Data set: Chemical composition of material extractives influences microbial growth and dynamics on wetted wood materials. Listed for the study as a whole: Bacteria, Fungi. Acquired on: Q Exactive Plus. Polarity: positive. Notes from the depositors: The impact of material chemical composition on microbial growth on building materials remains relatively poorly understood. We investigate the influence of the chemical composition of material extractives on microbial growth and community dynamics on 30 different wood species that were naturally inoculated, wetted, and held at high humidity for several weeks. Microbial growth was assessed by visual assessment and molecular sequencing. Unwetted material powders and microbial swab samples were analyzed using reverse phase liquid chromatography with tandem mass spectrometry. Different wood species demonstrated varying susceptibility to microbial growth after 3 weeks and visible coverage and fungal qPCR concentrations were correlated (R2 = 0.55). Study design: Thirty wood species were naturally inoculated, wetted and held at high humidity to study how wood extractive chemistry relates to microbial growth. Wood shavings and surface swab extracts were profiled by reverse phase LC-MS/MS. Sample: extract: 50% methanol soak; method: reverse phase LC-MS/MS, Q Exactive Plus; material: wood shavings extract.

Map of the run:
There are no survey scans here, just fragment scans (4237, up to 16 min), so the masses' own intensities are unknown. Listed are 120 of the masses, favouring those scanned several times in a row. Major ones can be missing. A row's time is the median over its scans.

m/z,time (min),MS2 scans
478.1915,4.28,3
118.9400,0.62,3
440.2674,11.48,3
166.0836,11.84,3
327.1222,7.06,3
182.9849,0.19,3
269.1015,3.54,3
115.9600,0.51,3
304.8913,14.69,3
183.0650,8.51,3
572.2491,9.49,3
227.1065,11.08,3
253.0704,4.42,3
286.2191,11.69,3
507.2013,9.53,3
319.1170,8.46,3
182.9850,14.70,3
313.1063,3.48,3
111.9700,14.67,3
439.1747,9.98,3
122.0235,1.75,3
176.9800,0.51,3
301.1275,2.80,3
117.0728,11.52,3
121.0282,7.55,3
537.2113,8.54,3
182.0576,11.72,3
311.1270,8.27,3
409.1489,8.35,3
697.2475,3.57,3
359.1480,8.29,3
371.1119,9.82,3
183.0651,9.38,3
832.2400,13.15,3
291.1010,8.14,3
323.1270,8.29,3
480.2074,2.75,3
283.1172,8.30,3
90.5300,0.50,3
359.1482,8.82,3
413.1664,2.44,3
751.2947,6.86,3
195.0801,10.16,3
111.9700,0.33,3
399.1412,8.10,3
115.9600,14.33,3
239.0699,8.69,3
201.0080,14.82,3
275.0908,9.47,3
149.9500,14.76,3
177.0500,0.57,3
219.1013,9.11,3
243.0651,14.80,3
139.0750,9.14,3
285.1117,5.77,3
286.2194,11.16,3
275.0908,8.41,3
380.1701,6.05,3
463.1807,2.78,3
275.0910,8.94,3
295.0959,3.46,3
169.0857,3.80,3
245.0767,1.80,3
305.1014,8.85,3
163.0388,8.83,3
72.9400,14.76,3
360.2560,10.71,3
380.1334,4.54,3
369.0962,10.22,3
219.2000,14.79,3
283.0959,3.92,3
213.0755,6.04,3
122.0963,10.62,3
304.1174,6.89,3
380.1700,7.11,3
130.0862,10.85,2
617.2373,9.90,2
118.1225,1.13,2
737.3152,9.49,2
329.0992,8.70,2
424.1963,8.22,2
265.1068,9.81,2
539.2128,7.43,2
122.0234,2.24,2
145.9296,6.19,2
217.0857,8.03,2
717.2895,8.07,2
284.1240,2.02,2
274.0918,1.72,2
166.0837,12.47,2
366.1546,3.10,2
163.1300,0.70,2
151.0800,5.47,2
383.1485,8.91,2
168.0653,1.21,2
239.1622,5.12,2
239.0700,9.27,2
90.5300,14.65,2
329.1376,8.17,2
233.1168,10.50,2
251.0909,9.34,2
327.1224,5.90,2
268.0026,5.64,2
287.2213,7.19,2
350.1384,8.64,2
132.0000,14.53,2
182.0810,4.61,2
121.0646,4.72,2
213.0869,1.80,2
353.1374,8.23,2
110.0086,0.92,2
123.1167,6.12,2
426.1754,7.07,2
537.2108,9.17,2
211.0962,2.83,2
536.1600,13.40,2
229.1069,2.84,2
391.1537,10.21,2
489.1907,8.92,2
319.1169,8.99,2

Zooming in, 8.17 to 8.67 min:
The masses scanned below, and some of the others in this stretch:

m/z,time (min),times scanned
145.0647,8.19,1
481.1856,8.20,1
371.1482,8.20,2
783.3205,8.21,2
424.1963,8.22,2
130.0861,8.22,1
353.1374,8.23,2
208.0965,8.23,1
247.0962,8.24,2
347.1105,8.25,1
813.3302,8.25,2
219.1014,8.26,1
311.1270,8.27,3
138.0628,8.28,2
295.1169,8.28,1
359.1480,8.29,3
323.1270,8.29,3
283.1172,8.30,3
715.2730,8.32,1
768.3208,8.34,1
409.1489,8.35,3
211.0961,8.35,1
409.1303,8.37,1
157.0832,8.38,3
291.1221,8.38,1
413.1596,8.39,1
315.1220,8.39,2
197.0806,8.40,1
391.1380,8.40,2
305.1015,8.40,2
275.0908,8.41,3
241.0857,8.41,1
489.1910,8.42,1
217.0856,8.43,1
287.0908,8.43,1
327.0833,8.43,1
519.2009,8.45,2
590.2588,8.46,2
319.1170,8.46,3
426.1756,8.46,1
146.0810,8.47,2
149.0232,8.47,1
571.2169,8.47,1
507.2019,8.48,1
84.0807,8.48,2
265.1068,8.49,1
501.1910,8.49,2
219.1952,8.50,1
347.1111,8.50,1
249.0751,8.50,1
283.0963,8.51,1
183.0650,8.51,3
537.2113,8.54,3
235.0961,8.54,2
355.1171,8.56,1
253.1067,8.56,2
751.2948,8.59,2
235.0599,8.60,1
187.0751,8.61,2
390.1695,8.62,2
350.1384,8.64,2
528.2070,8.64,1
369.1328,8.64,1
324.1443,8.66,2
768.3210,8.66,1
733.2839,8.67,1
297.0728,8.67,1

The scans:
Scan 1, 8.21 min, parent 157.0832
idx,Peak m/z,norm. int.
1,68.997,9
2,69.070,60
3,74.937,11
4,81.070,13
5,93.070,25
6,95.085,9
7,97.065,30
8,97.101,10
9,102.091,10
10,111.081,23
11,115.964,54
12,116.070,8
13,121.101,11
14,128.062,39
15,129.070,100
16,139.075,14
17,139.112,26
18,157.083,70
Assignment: Ion formula probably C6H14NaO3+. The call may need more than this one scan.

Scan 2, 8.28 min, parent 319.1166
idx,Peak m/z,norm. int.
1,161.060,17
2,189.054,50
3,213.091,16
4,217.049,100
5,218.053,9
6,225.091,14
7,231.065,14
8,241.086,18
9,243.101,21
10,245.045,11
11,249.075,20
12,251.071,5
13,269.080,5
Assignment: Likely formula C17H18O6 ([M+H]+, ion C17H19O6+). Estimated probability 0.87.
Assigned peaks:
269.080: C16H13O4+
251.071: C16H11O3+
249.075: C13H13O5+
245.045: C13H9O5+
243.101: C15H15O3+
241.086: C15H13O3+
231.065: C13H11O4+
225.091: C15H13O2+
217.049: C12H9O4+
213.091: C14H13O2+
189.054: C11H9O3+
161.060: C10H9O2+

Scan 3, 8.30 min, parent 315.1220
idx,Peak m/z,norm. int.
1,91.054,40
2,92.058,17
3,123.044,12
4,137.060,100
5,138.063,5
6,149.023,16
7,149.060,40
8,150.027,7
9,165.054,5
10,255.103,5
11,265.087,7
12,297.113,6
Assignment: Likely formula C18H18O5 ([M+H]+, ion C18H19O5+). Estimated probability 0.85.
Assigned peaks:
297.113: C18H17O4+
265.087: C17H13O3+
255.103: C16H15O3+
165.054: C9H9O3+
149.060: C9H9O2+
149.023: C8H5O3+
137.060: C8H9O2+
123.044: C7H7O2+
91.054: C7H7+

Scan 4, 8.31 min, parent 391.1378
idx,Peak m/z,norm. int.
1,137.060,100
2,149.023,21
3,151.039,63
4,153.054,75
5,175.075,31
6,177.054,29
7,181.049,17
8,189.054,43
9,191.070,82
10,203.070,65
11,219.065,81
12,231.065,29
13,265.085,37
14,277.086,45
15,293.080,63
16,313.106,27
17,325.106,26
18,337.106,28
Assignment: Likely formula C20H22O8 ([M+H]+, ion C20H23O8+). Estimated probability 0.79.
Assigned peaks:
337.106: C20H17O5+
325.106: C19H17O5+
313.106: C18H17O5+
293.080: C18H13O4+
277.086: C18H13O3+
265.085: C17H13O3+
231.065: C13H11O4+
219.065: C12H11O4+
203.070: C12H11O3+
191.070: C11H11O3+
189.054: C11H9O3+
181.049: C9H9O4+
177.054: C10H9O3+
175.075: C11H11O2+
153.054: C8H9O3+
151.039: C8H7O3+
149.023: C8H5O3+
137.060: C8H9O2+

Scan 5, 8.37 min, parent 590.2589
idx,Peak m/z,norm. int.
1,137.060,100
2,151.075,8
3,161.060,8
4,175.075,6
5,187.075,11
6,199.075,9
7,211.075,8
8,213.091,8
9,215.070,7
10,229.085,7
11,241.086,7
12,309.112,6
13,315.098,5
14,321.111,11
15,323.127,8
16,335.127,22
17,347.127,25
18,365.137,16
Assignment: Tentatively COc1cc(C(O)C(CO)Oc2ccc(CC3(O)COC(c4ccc(O)c(OC)c4)C3CO)cc2OC)ccc1O or a related isomer (C30H36O11, [M+NH4]+). Estimated probability 0.50.
Assigned peaks:
365.137: C22H21O5+
335.127: C21H19O4+
323.127: C20H19O4+
321.111: C20H17O4+
309.112: C19H17O4+
241.086: C15H13O3+
229.085: C14H13O3+
215.070: C13H11O3+
213.091: C14H13O2+
211.075: C14H11O2+
199.075: C13H11O2+
187.075: C12H11O2+
175.075: C11H11O2+
161.060: C10H9O2+
151.075: C9H11O2+
137.060: C8H9O2+

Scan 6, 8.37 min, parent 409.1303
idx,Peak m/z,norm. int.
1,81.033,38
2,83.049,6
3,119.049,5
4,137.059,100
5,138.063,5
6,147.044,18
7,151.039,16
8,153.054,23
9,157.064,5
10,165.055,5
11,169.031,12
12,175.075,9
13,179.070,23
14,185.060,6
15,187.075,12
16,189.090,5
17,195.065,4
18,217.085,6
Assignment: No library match. Tentative formulas, best first: C20H25O7S+, score 0.10.

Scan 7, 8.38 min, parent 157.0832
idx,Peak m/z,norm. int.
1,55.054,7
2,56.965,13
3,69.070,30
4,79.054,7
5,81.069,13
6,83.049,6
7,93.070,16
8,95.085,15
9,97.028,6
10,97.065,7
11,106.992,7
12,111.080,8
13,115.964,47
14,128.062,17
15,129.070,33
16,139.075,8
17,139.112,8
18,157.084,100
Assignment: Ion formula probably C6H14NaO3+. The call may need more than this one scan.

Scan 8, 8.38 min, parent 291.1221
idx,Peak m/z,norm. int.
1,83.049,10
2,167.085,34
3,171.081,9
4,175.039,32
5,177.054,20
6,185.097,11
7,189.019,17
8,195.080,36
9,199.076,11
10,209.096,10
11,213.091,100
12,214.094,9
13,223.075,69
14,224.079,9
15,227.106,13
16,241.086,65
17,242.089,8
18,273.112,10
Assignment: Likely formula C16H18O5 ([M+H]+, ion C16H19O5+). Estimated probability 0.98.
Assigned peaks:
273.112: C16H17O4+
241.086: C15H13O3+
227.106: C15H15O2+
223.075: C15H11O2+
213.091: C14H13O2+
209.096: C15H13O+
199.076: C13H11O2+
195.080: C14H11O+
185.097: C13H13O+
177.054: C10H9O3+
175.039: C10H7O3+
171.081: C12H11O+
167.085: C13H11+
83.049: C5H7O+
Candidates for C16H18O5 [M+H]+, with the chance of each:
COC(=O)C1(O)c2ccccc2C(=O)C1(O)CC=C(C)C, p=39%
COC(=O)C1(O)c2ccccc2C(=O)C12CCC(C)(C)O2, p=8%
not listed, p=53%

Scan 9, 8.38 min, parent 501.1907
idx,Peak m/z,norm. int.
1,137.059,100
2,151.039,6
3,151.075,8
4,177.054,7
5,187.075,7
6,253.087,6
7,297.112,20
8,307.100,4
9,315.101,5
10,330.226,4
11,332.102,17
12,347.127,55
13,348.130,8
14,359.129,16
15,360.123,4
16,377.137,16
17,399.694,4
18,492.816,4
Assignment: Composition C30H29O7+; not identified further. This ion alone may not settle the call. Estimated probability 0.97.
Assigned peaks:
377.137: C23H21O5+
359.129: C23H19O4+
347.127: C22H19O4+
315.101: C21H15O3+
297.112: C18H17O4+
253.087: C16H13O3+
187.075: C12H11O2+
177.054: C10H9O3+
151.075: C9H11O2+
151.039: C8H7O3+
137.059: C8H9O2+

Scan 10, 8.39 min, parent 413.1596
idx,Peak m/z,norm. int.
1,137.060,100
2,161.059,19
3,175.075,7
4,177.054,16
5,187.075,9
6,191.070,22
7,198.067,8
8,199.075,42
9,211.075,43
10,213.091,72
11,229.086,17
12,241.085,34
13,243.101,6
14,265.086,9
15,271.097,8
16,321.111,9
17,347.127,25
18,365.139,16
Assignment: Ion formula probably C23H25O7+. Estimated probability 0.57.
Assigned peaks:
365.139: C22H21O5+
347.127: C22H19O4+
321.111: C20H17O4+
271.097: C16H15O4+
265.086: C17H13O3+
243.101: C15H15O3+
241.085: C15H13O3+
229.086: C14H13O3+
213.091: C14H13O2+
211.075: C14H11O2+
199.075: C13H11O2+
191.070: C11H11O3+
187.075: C12H11O2+
177.054: C10H9O3+
175.075: C11H11O2+
161.059: C10H9O2+
137.060: C8H9O2+

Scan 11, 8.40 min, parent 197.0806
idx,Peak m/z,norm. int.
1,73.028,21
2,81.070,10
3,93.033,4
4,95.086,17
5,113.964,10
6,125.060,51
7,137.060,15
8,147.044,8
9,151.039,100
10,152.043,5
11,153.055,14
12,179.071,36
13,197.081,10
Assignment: [M+H]+ of C10H12O4; best candidate, uncertain: beta-Hydroxypropiovanillone, COc1cc(C(=O)CCO)ccc1O. Estimated probability 0.64.
Assigned peaks:
197.081: C10H13O4+ precursor
179.071: C10H11O3+
153.055: C8H9O3+
151.039: C8H7O3+
147.044: C9H7O2+
137.060: C8H9O2+
125.060: C7H9O2+
95.086: C7H11+
93.033: C6H5O+
81.070: C6H9+
73.028: C3H5O2+
Candidates for C10H12O4 [M+H]+, with the chance of each:
beta-Hydroxypropiovanillone, COc1cc(C(=O)CCO)ccc1O, p=64%
2,4'-dihydroxy-3'-methoxypropiophenone, COc1cc(C(=O)C(C)O)ccc1O, p=3%
not listed, p=33%

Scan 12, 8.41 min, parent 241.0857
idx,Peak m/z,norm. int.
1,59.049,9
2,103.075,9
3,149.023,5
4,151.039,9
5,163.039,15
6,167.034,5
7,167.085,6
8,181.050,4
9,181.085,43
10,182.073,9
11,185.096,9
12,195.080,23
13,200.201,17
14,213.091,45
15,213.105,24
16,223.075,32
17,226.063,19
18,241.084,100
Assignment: Composition C15H13O3+; not identified further. Estimated probability 1.00.
Assigned peaks:
241.084: C15H13O3+ precursor
223.075: C15H11O2+
213.091: C14H13O2+
195.080: C14H11O+
185.096: C13H13O+
167.085: C13H11+
163.039: C9H7O3+
151.039: C8H7O3+
149.023: C8H5O3+
59.049: C3H7O+

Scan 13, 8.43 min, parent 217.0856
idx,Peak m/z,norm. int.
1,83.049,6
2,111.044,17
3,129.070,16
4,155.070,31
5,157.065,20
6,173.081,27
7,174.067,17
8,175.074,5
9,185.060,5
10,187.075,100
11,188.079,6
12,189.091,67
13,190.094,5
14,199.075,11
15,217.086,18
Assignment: Composition C13H13O3+; not identified further. Estimated probability 1.00.
Assigned peaks:
217.086: C13H13O3+ precursor
199.075: C13H11O2+
189.091: C12H13O2+
187.075: C12H11O2+
185.060: C12H9O2+
175.074: C11H11O2+
157.065: C11H9O+
129.070: C10H9+
111.044: C6H7O2+
83.049: C5H7O+

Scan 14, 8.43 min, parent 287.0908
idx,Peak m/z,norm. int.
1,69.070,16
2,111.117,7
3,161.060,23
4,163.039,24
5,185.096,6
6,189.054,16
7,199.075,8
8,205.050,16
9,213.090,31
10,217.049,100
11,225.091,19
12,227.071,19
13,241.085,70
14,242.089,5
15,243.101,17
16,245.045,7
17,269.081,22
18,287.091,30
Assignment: Composition C16H15O5+; not identified further. Estimated probability 1.00.
Assigned peaks:
287.091: C16H15O5+ precursor
269.081: C16H13O4+
245.045: C13H9O5+
243.101: C15H15O3+
241.085: C15H13O3+
227.071: C14H11O3+
225.091: C15H13O2+
217.049: C12H9O4+
213.090: C14H13O2+
205.050: C11H9O4+
199.075: C13H11O2+
189.054: C11H9O3+
185.096: C13H13O+
163.039: C9H7O3+
161.060: C10H9O2+
69.070: C5H9+

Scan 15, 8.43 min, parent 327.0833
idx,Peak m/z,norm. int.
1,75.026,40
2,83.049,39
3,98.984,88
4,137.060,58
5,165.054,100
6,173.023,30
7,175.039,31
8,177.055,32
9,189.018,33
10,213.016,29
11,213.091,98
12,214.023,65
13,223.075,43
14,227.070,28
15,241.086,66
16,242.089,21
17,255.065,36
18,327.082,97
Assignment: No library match. Tentative formulas, best first: C16H16NaO6+, score 0.23.

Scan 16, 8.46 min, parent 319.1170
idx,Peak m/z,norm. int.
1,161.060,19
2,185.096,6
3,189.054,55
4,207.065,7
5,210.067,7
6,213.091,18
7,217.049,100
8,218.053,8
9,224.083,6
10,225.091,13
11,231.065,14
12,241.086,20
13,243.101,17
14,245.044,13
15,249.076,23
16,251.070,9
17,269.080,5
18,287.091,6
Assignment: Likely formula C17H18O6 ([M+H]+, ion C17H19O6+). Estimated probability 0.87.
Assigned peaks:
287.091: C16H15O5+
269.080: C16H13O4+
251.070: C16H11O3+
249.076: C13H13O5+
245.044: C13H9O5+
243.101: C15H15O3+
241.086: C15H13O3+
231.065: C13H11O4+
225.091: C15H13O2+
217.049: C12H9O4+
213.091: C14H13O2+
207.065: C11H11O4+
189.054: C11H9O3+
185.096: C13H13O+
161.060: C10H9O2+

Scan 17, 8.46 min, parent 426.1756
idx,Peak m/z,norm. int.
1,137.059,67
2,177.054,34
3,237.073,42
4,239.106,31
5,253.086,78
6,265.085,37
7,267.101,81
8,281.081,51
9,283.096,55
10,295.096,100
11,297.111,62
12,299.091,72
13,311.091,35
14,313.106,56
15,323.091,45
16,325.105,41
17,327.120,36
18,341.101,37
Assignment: Ion formula probably C20H28NO9+. Estimated probability 0.81.
Assigned peaks:
341.101: C19H17O6+
327.120: C19H19O5+
325.105: C19H17O5+
323.091: C19H15O5+
313.106: C18H17O5+
311.091: C18H15O5+
299.091: C17H15O5+
297.111: C18H17O4+
295.096: C18H15O4+
283.096: C17H15O4+
281.081: C17H13O4+
267.101: C17H15O3+
265.085: C17H13O3+
177.054: C10H9O3+
137.059: C8H9O2+

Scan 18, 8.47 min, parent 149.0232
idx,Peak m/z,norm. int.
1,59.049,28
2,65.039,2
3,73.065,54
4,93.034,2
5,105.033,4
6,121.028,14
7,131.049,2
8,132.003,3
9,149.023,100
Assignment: Ion formula probably C8H5O3+. This scan alone may not settle the call.

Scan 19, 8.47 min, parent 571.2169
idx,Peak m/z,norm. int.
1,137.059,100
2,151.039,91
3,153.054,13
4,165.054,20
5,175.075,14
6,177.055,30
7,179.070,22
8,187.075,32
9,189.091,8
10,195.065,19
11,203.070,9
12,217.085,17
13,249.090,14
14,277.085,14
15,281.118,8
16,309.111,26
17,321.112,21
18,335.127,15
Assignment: Likely formula C30H34O11 ([M+H]+, ion C30H35O11+). Estimated probability 0.90.
Assigned peaks:
335.127: C21H19O4+
321.112: C20H17O4+
309.111: C19H17O4+
281.118: C18H17O3+
277.085: C18H13O3+
249.090: C17H13O2+
217.085: C13H13O3+
203.070: C12H11O3+
195.065: C10H11O4+
189.091: C12H13O2+
187.075: C12H11O2+
179.070: C10H11O3+
177.055: C10H9O3+
175.075: C11H11O2+
165.054: C9H9O3+
153.054: C8H9O3+
151.039: C8H7O3+
137.059: C8H9O2+

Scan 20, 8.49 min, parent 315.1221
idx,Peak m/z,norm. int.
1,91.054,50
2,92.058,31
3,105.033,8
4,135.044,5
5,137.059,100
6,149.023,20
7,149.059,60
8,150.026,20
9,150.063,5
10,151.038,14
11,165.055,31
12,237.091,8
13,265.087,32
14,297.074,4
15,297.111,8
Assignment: Likely formula C18H18O5 ([M+H]+, ion C18H19O5+). Estimated probability 0.86.
Assigned peaks:
297.111: C18H17O4+
265.087: C17H13O3+
237.091: C16H13O2+
165.055: C9H9O3+
151.038: C8H7O3+
149.059: C9H9O2+
149.023: C8H5O3+
137.059: C8H9O2+
135.044: C8H7O2+
105.033: C7H5O+
91.054: C7H7+

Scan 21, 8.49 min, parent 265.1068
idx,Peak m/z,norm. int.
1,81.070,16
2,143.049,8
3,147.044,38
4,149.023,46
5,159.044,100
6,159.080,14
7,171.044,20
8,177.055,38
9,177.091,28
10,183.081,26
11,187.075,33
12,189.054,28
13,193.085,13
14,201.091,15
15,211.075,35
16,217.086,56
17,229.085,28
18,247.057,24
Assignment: Likely formula C14H16O5 ([M+H]+, ion C14H17O5+). Estimated probability 0.98.
Assigned peaks:
229.085: C14H13O3+
217.086: C13H13O3+
211.075: C14H11O2+
201.091: C13H13O2+
193.085: C11H13O3+
189.054: C11H9O3+
187.075: C12H11O2+
183.081: C13H11O+
177.091: C11H13O2+
177.055: C10H9O3+
171.044: C11H7O2+
159.080: C11H11O+
159.044: C10H7O2+
149.023: C8H5O3+
147.044: C9H7O2+
143.049: C10H7O+
81.070: C6H9+

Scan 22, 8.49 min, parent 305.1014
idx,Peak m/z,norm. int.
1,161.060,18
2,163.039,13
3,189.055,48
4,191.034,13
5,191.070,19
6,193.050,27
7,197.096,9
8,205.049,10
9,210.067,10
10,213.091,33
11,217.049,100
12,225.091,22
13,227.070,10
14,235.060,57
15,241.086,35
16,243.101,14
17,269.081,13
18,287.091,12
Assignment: Likely formula C16H16O6 ([M+H]+, ion C16H17O6+). Estimated probability 0.86.
Assigned peaks:
287.091: C16H15O5+
269.081: C16H13O4+
243.101: C15H15O3+
241.086: C15H13O3+
235.060: C12H11O5+
227.070: C14H11O3+
225.091: C15H13O2+
217.049: C12H9O4+
213.091: C14H13O2+
205.049: C11H9O4+
197.096: C14H13O+
193.050: C10H9O4+
191.070: C11H11O3+
191.034: C10H7O4+
189.055: C11H9O3+
163.039: C9H7O3+
161.060: C10H9O2+

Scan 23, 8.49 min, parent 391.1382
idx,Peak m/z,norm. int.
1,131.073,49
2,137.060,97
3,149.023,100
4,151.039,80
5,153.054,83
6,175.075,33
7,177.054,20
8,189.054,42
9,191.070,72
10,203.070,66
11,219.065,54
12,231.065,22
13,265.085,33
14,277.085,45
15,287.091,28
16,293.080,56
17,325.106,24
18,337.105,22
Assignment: Likely formula C20H22O8 ([M+H]+, ion C20H23O8+). Estimated probability 0.77.
Assigned peaks:
337.105: C20H17O5+
325.106: C19H17O5+
293.080: C18H13O4+
287.091: C16H15O5+
277.085: C18H13O3+
265.085: C17H13O3+
231.065: C13H11O4+
219.065: C12H11O4+
203.070: C12H11O3+
191.070: C11H11O3+
189.054: C11H9O3+
177.054: C10H9O3+
175.075: C11H11O2+
153.054: C8H9O3+
151.039: C8H7O3+
149.023: C8H5O3+
137.060: C8H9O2+

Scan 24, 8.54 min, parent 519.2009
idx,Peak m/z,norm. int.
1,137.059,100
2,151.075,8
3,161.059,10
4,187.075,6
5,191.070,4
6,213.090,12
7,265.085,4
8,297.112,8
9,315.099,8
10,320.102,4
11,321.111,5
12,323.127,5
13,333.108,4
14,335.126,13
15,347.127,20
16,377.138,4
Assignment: Composition C30H31O8+; not identified further. Estimated probability 0.99.
Assigned peaks:
377.138: C23H21O5+
347.127: C22H19O4+
335.126: C21H19O4+
323.127: C20H19O4+
321.111: C20H17O4+
315.099: C21H15O3+
297.112: C18H17O4+
265.085: C17H13O3+
213.090: C14H13O2+
191.070: C11H11O3+
187.075: C12H11O2+
161.059: C10H9O2+
151.075: C9H11O2+
137.059: C8H9O2+

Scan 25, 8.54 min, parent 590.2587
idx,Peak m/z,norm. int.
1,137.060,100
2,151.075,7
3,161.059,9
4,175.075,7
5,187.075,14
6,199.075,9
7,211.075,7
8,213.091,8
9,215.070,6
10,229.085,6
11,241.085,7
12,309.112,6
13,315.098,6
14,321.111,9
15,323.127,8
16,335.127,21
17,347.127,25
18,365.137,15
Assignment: Tentatively COc1cc(C(O)C(CO)Oc2ccc(CC3(O)COC(c4ccc(O)c(OC)c4)C3CO)cc2OC)ccc1O or a related isomer (C30H36O11, [M+NH4]+). Estimated probability 0.50.
Assigned peaks:
365.137: C22H21O5+
335.127: C21H19O4+
323.127: C20H19O4+
321.111: C20H17O4+
309.112: C19H17O4+
241.085: C15H13O3+
229.085: C14H13O3+
215.070: C13H11O3+
213.091: C14H13O2+
211.075: C14H11O2+
199.075: C13H11O2+
187.075: C12H11O2+
175.075: C11H11O2+
161.059: C10H9O2+
151.075: C9H11O2+
137.060: C8H9O2+

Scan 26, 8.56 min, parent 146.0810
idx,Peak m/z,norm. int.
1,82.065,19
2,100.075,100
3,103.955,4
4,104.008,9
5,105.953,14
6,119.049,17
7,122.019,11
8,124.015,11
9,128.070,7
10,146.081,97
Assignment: Likely formula C6H11NO3 ([M+H]+, ion C6H12NO3+). Estimated probability 0.96.
Assigned peaks:
146.081: C6H12NO3+ precursor
128.070: C6H10NO2+
100.075: C5H10NO+
82.065: C5H8N+
Candidates for C6H11NO3 [M+H]+, with the chance of each:
CN1CC(O)CC1C(=O)O, p=5%
O=C(O)C1CCC(O)CN1, p=5%
O=C(O)C1CC(O)CCN1, p=3%
not listed, p=87%

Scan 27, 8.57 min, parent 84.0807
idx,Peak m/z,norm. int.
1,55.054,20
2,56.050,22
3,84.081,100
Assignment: Likely formula C5H9N ([M+H]+, ion C5H10N+). Estimated probability 0.81.
Assigned peaks:
84.081: C5H10N+ precursor
56.050: C3H6N+
55.054: C4H7+
Candidates for C5H9N [M+H]+, with the chance of each:
1,2,3,6-Tetrahydropyridine, C1=CCNCC1, p=14%
2-methyl-1-pyrroline, CC1=NCCC1, p=3%
not listed, p=83%

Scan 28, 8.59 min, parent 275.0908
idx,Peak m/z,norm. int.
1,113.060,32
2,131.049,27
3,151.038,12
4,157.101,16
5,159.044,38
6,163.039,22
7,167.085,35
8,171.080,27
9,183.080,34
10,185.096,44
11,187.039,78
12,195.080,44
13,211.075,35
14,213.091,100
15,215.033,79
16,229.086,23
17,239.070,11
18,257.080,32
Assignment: Likely formula C15H14O5 ([M+H]+, ion C15H15O5+). Estimated probability 0.84.
Assigned peaks:
257.080: C15H13O4+
239.070: C15H11O3+
229.086: C14H13O3+
215.033: C12H7O4+
213.091: C14H13O2+
211.075: C14H11O2+
195.080: C14H11O+
187.039: C11H7O3+
185.096: C13H13O+
183.080: C13H11O+
171.080: C12H11O+
167.085: C13H11+
163.039: C9H7O3+
159.044: C10H7O2+
157.101: C12H13+
151.038: C8H7O3+
131.049: C9H7O+
113.060: C6H9O2+

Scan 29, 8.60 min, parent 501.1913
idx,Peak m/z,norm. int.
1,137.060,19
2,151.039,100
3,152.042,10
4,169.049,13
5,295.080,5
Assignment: Composition C30H29O7+; not identified further. This ion alone may not settle the call. Estimated probability 0.94.
Assigned peaks:
295.080: C14H15O7+
169.049: C8H9O4+
151.039: C8H7O3+
137.060: C8H9O2+

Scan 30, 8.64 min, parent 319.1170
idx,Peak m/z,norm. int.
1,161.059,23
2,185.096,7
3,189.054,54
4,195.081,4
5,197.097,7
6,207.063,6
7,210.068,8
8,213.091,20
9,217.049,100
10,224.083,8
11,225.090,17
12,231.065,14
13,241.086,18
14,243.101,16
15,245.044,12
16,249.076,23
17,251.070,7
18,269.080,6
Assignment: Likely formula C17H18O6 ([M+H]+, ion C17H19O6+). Estimated probability 0.87.
Assigned peaks:
269.080: C16H13O4+
251.070: C16H11O3+
249.076: C13H13O5+
245.044: C13H9O5+
243.101: C15H15O3+
241.086: C15H13O3+
231.065: C13H11O4+
225.090: C15H13O2+
217.049: C12H9O4+
213.091: C14H13O2+
207.063: C11H11O4+
197.097: C14H13O+
195.081: C14H11O+
189.054: C11H9O3+
185.096: C13H13O+
161.059: C10H9O2+

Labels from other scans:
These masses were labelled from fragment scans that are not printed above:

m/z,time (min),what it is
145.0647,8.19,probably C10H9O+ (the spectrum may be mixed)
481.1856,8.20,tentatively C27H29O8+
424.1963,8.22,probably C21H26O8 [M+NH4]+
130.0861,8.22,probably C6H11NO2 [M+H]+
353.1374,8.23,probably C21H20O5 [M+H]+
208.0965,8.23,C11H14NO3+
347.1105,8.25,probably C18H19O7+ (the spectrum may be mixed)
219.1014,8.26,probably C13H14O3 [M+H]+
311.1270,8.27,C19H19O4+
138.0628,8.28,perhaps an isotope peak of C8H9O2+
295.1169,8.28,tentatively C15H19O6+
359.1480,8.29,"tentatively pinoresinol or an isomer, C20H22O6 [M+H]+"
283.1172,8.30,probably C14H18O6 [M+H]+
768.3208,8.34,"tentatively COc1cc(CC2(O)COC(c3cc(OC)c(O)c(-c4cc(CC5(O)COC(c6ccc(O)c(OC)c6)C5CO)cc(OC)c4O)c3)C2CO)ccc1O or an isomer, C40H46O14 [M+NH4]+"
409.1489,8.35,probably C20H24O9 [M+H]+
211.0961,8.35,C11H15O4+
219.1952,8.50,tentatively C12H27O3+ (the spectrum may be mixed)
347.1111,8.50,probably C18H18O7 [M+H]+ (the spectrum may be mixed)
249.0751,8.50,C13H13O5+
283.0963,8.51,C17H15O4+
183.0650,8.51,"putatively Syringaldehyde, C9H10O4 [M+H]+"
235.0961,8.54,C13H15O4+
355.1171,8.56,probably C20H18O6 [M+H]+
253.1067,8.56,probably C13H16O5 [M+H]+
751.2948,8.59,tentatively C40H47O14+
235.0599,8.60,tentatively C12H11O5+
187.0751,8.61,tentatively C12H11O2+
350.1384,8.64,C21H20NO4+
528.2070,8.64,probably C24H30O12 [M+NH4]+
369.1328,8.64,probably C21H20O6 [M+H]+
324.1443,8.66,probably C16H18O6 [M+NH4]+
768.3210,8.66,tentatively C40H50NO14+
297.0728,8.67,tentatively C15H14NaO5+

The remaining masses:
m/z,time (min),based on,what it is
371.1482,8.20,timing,probably [M+H-2H2O]+ of the molecule that gives 424.1963 (C21H26O8)
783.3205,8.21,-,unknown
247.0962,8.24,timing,probably [M+H-2H2O]+ of the molecule that gives 283.1172 (C14H18O6)
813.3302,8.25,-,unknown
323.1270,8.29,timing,probably [M+H-2H2O]+ of the molecule that gives 359.1480 (tentatively pinoresinol or an isomer)
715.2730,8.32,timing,probably [M+H-2H2O]+ of the molecule that gives 768.3208 (C40H46O14)
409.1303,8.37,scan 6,unknown
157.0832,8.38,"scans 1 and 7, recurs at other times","tentatively C6H14NaO3+ (perhaps background, or a peak's tail)"
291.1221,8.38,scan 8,probably C16H18O5 [M+H]+
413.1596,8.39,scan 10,tentatively C23H25O7+
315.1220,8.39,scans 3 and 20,probably C18H18O5 [M+H]+
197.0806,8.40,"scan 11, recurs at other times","tentatively beta-Hydroxypropiovanillone, C10H12O4 [M+H]+ (perhaps background, or a peak's tail)"
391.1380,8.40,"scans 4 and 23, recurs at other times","probably C20H22O8 [M+H]+ (perhaps background, or a peak's tail)"
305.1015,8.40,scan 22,probably C16H16O6 [M+H]+
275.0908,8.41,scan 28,probably C15H14O5 [M+H]+
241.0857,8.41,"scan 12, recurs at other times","C15H13O3+ (perhaps background, or a peak's tail)"
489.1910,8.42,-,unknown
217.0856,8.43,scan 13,C13H13O3+
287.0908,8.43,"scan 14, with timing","C16H15O5+, though it may just be [M+Na]+ of the molecule that gives 265.1068 (C14H16O5)"
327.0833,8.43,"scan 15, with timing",probably [M+Na]+ of the molecule that gives 305.1015 (C16H16O6)
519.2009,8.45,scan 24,C30H31O8+
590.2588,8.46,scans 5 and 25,"tentatively COc1cc(C(O)C(CO)Oc2ccc(CC3(O)COC(c4ccc(O)c(OC)c4)C3CO)cc2OC)ccc1O or an isomer, C30H36O11 [M+NH4]+"
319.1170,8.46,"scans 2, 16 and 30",probably C17H18O6 [M+H]+
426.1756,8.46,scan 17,tentatively C20H28NO9+
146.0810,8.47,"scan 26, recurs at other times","probably C6H11NO3 [M+H]+ (perhaps background, or a peak's tail)"
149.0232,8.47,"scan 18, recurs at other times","tentatively C8H5O3+ (perhaps background, or a peak's tail)"
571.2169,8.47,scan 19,probably C30H34O11 [M+H]+
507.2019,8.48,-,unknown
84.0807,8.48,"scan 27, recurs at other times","probably C5H9N [M+H]+ (perhaps background, or a peak's tail)"
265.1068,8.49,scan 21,probably C14H16O5 [M+H]+
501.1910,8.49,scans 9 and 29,probably C30H29O7+
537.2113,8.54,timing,probably [M+H-2H2O]+ of the molecule that gives 590.2588 (C30H36O11)
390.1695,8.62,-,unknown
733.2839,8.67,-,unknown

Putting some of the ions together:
- At 8.22 min, 2 masses probably come from one molecule, C21H26O8: 424.1963 [M+NH4]+ and 371.1482 [M+H-2H2O]+.
- At 8.29 min, 2 masses probably come from one molecule, tentatively pinoresinol or an isomer (C20H22O6): 359.1480 [M+H]+ and 323.1270 [M+H-2H2O]+.
- At 8.30 min, 2 masses probably come from one molecule, C14H18O6: 283.1172 [M+H]+ and 247.0962 [M+H-2H2O]+.
- At 8.34 min, 2 masses probably come from one molecule, tentatively COc1cc(CC2(O)COC(c3cc(OC)c(O)c(-c4cc(CC5(O)COC(c6ccc(O)c(OC)c6)C5CO)cc(OC)c4O)c3)C2CO)ccc1O or an isomer (C40H46O14): 768.3208 [M+NH4]+ and 715.2730 [M+H-2H2O]+.
- At 8.40 min, 2 masses probably come from one molecule, C16H16O6: 305.1015 [M+H]+ and 327.0833 [M+Na]+.
- At 8.46 min, 2 masses probably come from one molecule, tentatively COc1cc(C(O)C(CO)Oc2ccc(CC3(O)COC(c4ccc(O)c(OC)c4)C3CO)cc2OC)ccc1O or an isomer (C30H36O11): 590.2588 [M+NH4]+ and 537.2113 [M+H-2H2O]+.